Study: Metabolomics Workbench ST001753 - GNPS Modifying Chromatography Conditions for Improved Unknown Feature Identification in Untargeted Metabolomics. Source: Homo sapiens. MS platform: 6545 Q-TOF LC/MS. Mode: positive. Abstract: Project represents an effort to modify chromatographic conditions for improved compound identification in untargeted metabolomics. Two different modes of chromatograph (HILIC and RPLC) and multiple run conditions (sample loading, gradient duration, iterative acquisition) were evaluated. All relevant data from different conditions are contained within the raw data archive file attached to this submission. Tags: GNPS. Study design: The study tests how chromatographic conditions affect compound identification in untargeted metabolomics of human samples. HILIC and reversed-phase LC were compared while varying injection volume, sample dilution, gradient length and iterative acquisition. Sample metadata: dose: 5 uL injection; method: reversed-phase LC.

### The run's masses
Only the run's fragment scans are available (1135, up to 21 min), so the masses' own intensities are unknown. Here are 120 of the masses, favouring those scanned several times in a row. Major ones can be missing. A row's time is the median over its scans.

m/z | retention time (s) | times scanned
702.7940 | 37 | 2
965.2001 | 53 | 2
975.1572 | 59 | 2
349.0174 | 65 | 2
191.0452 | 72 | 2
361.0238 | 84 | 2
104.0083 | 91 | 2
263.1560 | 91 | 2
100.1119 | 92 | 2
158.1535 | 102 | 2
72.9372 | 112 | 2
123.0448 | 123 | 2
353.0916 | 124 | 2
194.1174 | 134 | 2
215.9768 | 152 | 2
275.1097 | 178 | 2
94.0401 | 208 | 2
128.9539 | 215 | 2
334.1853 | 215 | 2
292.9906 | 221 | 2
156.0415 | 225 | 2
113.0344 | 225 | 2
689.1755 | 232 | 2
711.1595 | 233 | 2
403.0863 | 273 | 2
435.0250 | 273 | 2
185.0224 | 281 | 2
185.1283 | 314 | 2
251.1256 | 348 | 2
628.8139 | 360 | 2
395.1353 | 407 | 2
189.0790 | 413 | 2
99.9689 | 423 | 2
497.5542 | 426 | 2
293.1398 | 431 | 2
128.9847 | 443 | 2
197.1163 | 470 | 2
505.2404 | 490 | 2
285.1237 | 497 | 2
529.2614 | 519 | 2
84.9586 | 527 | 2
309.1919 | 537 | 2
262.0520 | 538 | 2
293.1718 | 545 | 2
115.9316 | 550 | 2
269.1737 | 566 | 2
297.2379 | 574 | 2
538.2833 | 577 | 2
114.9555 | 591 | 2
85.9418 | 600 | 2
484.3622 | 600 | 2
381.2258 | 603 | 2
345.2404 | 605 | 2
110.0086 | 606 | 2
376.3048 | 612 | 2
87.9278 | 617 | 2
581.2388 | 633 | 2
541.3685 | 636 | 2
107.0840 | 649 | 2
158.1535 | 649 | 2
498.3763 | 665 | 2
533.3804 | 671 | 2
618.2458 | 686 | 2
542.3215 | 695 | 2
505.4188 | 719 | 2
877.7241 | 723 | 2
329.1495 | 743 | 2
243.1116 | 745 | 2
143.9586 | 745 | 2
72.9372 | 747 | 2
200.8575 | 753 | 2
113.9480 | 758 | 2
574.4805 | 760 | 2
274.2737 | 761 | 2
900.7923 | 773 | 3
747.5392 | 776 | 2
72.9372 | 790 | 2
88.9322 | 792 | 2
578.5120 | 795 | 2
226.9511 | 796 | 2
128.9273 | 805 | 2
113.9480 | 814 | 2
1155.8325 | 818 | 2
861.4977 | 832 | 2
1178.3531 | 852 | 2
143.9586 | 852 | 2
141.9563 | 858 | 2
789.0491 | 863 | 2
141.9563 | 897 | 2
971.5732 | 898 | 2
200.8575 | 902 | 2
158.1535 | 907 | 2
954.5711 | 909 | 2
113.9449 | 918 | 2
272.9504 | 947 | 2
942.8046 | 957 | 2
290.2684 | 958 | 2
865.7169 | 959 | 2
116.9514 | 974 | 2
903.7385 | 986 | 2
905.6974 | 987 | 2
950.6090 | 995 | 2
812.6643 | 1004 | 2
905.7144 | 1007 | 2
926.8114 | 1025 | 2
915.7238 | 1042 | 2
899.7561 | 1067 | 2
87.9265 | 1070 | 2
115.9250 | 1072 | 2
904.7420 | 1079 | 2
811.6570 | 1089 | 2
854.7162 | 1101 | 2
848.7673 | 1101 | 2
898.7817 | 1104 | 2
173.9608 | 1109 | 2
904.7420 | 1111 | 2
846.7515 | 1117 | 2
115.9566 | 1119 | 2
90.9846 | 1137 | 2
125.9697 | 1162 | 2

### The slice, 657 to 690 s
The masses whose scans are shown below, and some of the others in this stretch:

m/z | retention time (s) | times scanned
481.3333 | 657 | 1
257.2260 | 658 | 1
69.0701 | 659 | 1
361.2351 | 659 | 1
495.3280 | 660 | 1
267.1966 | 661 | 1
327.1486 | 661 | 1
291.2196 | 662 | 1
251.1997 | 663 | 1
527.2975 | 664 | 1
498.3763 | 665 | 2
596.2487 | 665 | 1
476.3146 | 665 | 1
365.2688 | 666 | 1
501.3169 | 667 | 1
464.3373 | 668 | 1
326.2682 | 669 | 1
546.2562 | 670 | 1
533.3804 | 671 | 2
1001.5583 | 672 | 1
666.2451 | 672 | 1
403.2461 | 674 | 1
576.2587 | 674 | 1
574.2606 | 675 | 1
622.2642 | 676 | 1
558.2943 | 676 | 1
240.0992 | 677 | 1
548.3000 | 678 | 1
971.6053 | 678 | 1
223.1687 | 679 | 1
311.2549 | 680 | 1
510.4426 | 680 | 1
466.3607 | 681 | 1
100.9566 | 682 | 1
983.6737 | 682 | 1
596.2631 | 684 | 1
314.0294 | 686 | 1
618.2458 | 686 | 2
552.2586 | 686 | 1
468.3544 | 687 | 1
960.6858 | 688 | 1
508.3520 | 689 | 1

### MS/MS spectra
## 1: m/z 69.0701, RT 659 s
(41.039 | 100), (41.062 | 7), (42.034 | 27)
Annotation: The ion is C5H9+. May be an in-source fragment. (p = 0.91).
Fragment ions: 41.039 C3H5+ (loss of C2H4)

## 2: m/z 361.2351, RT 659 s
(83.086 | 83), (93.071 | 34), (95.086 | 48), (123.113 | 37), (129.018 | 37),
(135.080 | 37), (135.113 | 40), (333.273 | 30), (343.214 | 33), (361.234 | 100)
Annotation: Ion formula probably C22H33O4+. The call may need more than this one scan. Much of the strong signal is not assigned to this ion.

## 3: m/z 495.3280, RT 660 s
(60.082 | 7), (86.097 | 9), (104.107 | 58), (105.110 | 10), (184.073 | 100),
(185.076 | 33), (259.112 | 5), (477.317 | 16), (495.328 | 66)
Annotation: Precursor loses H2O to 477.317. Low-mass fragments fit 104.107 C5H14NO+, 86.097 C5H12N+, 60.082 C3H10N+. Commonly read as 104.107 (choline), though other structures fit.

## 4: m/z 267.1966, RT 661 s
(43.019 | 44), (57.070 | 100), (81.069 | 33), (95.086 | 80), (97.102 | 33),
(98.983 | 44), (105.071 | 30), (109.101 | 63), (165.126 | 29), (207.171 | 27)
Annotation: Likely formula C16H26O3 ([M+H]+, ion C16H27O3+). (p = 0.85).
Fragment ions: 165.126 C11H17O+ (loss of C5H10O2) | 109.101 C8H13+ (loss of C8H14O3) | 105.071 C8H9+ (loss of C8H18O3) | 97.102 C7H13+ (loss of C9H14O3) | 95.086 C7H11+ (loss of C9H16O3) | 81.069 C6H9+ (loss of C10H18O3) | 57.070 C4H9+ | 43.019 C2H3O+

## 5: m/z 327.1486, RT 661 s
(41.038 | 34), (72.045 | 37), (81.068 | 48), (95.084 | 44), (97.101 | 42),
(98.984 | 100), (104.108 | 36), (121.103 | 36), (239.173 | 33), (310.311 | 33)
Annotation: Low-mass fragments fit 104.108 C5H14NO+, 97.101 C7H13+, 72.045 C3H6NO+, 41.038 C3H5+. Commonly read as 104.108 (choline), though other structures fit.

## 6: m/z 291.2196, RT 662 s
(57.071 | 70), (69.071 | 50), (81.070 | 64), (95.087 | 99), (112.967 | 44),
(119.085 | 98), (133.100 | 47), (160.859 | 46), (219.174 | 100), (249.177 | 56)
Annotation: Low-mass fragments fit 81.070 C6H9+, 69.071 C5H9+, 57.071 C4H9+. Tentative formulas, best first: C16H27N4O+ 0.42.

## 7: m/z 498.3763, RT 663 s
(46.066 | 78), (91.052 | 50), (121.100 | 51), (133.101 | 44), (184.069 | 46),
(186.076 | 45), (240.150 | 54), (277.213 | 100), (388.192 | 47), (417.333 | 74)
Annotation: Low-mass fragments fit 133.101 C10H13+, 46.066 C2H8N+.

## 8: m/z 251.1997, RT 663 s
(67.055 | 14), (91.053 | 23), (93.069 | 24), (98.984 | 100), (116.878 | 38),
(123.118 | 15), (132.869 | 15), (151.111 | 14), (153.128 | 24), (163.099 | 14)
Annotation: Ion formula probably C16H27O2+. The call may need more than this one scan. Much of the strong signal is not assigned to this ion.

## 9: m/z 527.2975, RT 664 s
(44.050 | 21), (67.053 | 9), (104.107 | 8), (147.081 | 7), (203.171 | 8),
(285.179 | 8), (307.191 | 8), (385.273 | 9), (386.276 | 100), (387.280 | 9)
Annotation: Precursor loses C2H8NO4P to 386.276. Low-mass fragments fit 104.107 C5H14NO+, 44.050 C2H6N+.

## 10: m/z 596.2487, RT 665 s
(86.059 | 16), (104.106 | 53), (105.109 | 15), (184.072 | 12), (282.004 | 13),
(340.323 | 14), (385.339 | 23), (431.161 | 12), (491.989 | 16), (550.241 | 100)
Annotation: Precursor loses CH2O2 to 550.241. Low-mass fragments fit 104.106 C5H14NO+. Commonly read as 104.106 (choline), though other structures fit.

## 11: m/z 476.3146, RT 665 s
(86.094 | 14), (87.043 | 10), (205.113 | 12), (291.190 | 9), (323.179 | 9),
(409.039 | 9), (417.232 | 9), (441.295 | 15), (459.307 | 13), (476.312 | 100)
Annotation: Low-mass fragments fit 87.043 C4H7O2+.

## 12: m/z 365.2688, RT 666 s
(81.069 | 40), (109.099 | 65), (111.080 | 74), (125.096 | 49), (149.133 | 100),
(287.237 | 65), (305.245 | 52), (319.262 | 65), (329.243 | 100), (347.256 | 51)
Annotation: Precursor loses CH2O2 to 319.262. Low-mass fragments fit 149.133 C11H17+.

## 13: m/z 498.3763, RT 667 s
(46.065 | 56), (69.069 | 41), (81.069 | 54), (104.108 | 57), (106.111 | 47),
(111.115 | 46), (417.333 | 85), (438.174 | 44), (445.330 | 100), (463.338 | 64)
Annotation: Precursor loses H2O + NH3 to 463.338. Low-mass fragments fit 81.069 C6H9+, 69.069 C5H9+, 46.065 C2H8N+.

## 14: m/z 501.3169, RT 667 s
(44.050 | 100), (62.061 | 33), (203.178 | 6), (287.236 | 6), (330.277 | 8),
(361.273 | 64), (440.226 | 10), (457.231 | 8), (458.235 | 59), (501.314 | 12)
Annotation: Low-mass fragments fit 62.061 C2H8NO+, 44.050 C2H6N+.

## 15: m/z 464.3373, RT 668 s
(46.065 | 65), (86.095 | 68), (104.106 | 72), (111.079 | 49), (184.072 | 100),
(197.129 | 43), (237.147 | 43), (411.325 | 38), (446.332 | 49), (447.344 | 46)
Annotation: Low-mass fragments fit 104.106 C5H14NO+, 86.095 C5H12N+, 46.065 C2H8N+. Commonly read as 104.106 (choline), though other structures fit.

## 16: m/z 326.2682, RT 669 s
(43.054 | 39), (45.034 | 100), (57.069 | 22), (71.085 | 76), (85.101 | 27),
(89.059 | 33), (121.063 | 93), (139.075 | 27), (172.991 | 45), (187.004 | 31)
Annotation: The ion is C19H36NO3+. (p = 0.95).
Fragment ions: 139.075 C8H11O2+ (loss of C11H25NO) | 85.101 C6H13+ | 71.085 C5H11+ | 57.069 C4H9+ | 45.034 C2H5O+ | 43.054 C3H7+

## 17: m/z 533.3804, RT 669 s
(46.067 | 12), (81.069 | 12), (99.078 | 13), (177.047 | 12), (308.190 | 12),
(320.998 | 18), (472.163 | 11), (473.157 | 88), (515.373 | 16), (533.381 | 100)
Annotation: Low-mass fragments fit 81.069 C6H9+.

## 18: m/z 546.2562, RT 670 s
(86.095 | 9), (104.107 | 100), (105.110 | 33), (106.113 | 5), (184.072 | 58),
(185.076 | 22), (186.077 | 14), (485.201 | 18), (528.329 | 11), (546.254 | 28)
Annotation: Low-mass fragments fit 104.107 C5H14NO+, 86.095 C5H12N+. Commonly read as 104.107 (choline), though other structures fit.

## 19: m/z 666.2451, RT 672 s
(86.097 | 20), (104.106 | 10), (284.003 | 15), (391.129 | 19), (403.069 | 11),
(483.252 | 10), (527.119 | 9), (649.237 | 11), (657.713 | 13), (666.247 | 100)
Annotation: Low-mass fragments fit 104.106 C5H14NO+, 86.097 C5H12N+. Commonly read as 104.106 (choline), 86.097 (leucine or isoleucine immonium), though other structures fit.

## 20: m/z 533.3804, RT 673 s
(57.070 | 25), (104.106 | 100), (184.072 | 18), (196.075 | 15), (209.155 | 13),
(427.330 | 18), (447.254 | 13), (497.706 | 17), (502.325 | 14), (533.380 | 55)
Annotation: Low-mass fragments fit 104.106 C5H14NO+, 57.070 C4H9+. Commonly read as 104.106 (choline), though other structures fit.

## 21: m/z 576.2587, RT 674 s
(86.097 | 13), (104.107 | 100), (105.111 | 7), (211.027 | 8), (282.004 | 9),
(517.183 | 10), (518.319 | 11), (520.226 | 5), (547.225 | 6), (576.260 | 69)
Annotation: Low-mass fragments fit 104.107 C5H14NO+, 86.097 C5H12N+. Commonly read as 104.107 (choline), though other structures fit.

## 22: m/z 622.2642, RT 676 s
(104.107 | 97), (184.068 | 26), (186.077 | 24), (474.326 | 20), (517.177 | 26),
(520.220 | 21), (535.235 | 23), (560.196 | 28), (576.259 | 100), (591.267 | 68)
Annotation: Precursor loses CH2O2 to 576.259. Low-mass fragments fit 104.107 C5H14NO+. Commonly read as 104.107 (choline), though other structures fit.

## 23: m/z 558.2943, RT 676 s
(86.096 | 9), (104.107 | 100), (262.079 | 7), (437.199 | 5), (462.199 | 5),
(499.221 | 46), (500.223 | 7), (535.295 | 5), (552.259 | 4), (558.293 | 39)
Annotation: Tentatively the lipid LPC 18:2 (C26H50NO7P, [M+K]+). (p = 0.54).
Fragment ions: 558.293 C26H50KNO7P+ precursor | 499.221 C23H41KO7P+ (loss of C3H9N) | 462.199 C19H38KNO7P+ (loss of C7H12) | 104.107 C5H14NO+ | 86.096 C5H12N+

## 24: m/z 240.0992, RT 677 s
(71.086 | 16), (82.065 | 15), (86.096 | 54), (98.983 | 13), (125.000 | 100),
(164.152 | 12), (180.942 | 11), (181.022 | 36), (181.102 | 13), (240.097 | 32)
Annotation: Ion formula probably C8H19NO5P+. Another ion of the same compound would help confirm this. (p = 0.55).
Fragment ions: 240.097 C8H19NO5P+ precursor | 125.000 C2H6O4P+ (loss of C6H13NO) | 86.096 C5H12N+ (loss of C3H7O5P) | 82.065 C5H8N+ | 71.086 C5H11+ (loss of C3H8NO5P)

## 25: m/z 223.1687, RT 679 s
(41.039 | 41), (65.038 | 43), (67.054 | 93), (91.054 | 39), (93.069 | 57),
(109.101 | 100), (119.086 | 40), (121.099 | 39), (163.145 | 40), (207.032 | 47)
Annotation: Likely formula C14H22O2 ([M+H]+, ion C14H23O2+). (p = 0.92).
Fragment ions: 119.086 C9H11+ (loss of C5H12O2) | 109.101 C8H13+ (loss of C6H10O2) | 93.069 C7H9+ (loss of C7H14O2) | 91.054 C7H7+ (loss of C7H16O2) | 67.054 C5H7+ (loss of C9H16O2) | 65.038 C5H5+ (loss of C9H18O2) | 41.039 C3H5+ (loss of C11H18O2)

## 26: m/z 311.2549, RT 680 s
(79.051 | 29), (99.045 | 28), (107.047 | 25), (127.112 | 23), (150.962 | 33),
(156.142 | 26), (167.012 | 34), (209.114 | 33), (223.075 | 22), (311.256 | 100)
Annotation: No confident match or formula.

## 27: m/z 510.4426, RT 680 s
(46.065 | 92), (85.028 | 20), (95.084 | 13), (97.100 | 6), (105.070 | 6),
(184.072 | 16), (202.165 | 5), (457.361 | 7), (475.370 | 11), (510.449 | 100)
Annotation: Low-mass fragments fit 105.070 C8H9+, 85.028 C4H5O2+, 46.065 C2H8N+.

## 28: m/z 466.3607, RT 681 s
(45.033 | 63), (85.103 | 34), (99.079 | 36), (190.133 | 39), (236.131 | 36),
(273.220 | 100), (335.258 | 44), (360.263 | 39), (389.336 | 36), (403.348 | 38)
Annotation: Low-mass fragments fit 45.033 C2H5O+.

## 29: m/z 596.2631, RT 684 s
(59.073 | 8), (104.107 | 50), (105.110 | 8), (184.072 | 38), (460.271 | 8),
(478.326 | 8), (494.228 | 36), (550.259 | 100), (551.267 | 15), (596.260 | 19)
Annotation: Precursor loses CH2O2 to 550.259. Low-mass fragments fit 104.107 C5H14NO+. Commonly read as 104.107 (choline), though other structures fit.

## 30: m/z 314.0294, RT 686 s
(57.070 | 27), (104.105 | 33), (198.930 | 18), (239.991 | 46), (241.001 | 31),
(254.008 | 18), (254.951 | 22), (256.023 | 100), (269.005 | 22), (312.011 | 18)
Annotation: Precursor loses C2H4O2 to 254.008. Low-mass fragments fit 57.070 C4H9+.

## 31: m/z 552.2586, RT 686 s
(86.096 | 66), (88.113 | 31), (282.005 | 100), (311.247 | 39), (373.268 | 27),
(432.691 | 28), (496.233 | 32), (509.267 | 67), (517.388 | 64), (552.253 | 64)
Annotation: Low-mass fragments fit 88.113 C5H14N+, 86.096 C5H12N+. Commonly read as 86.096 (leucine or isoleucine immonium), though other structures fit.

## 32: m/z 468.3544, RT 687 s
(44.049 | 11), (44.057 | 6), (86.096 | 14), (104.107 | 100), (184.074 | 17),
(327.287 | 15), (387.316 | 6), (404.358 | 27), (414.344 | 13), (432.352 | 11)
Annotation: Low-mass fragments fit 104.107 C5H14NO+, 86.096 C5H12N+, 44.049 C2H6N+. Commonly read as 104.107 (choline), though other structures fit.

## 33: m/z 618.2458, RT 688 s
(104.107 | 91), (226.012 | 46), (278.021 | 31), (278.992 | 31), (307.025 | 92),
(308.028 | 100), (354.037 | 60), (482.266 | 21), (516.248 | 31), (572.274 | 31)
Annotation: Low-mass fragments fit 104.107 C5H14NO+. Commonly read as 104.107 (choline), though other structures fit.

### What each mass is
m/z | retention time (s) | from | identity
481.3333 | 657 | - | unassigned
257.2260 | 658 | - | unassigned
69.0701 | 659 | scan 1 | probably C5H9+
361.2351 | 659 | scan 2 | tentatively C22H33O4+ (the spectrum may be mixed)
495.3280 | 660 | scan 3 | unassigned
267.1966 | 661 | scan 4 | probably C16H26O3 [M+H]+
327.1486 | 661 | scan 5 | unassigned
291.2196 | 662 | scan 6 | unassigned
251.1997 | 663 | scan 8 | tentatively C16H27O2+ (the spectrum may be mixed)
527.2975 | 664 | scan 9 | unassigned
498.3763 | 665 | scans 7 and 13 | unassigned
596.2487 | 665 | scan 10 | unassigned
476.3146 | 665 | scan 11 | unassigned
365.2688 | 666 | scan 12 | unassigned
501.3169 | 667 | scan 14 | unassigned
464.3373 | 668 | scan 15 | unassigned
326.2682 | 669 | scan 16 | C19H36NO3+
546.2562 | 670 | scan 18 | unassigned
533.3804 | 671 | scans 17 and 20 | unassigned
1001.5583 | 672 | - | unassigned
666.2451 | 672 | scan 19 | unassigned
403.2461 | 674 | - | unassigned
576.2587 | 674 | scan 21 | unassigned
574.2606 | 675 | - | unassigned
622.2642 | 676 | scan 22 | unassigned
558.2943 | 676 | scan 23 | tentatively LPC 18:2, C26H50NO7P [M+K]+
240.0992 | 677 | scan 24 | tentatively C8H19NO5P+
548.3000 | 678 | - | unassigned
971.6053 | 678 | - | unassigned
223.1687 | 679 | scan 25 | probably C14H22O2 [M+H]+
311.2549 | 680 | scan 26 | unassigned
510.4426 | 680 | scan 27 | unassigned
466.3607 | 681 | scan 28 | unassigned
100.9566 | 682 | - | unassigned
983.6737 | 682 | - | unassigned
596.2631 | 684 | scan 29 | unassigned
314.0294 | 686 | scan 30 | unassigned
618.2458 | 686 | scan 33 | unassigned
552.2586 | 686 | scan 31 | unassigned
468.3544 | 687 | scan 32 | unassigned
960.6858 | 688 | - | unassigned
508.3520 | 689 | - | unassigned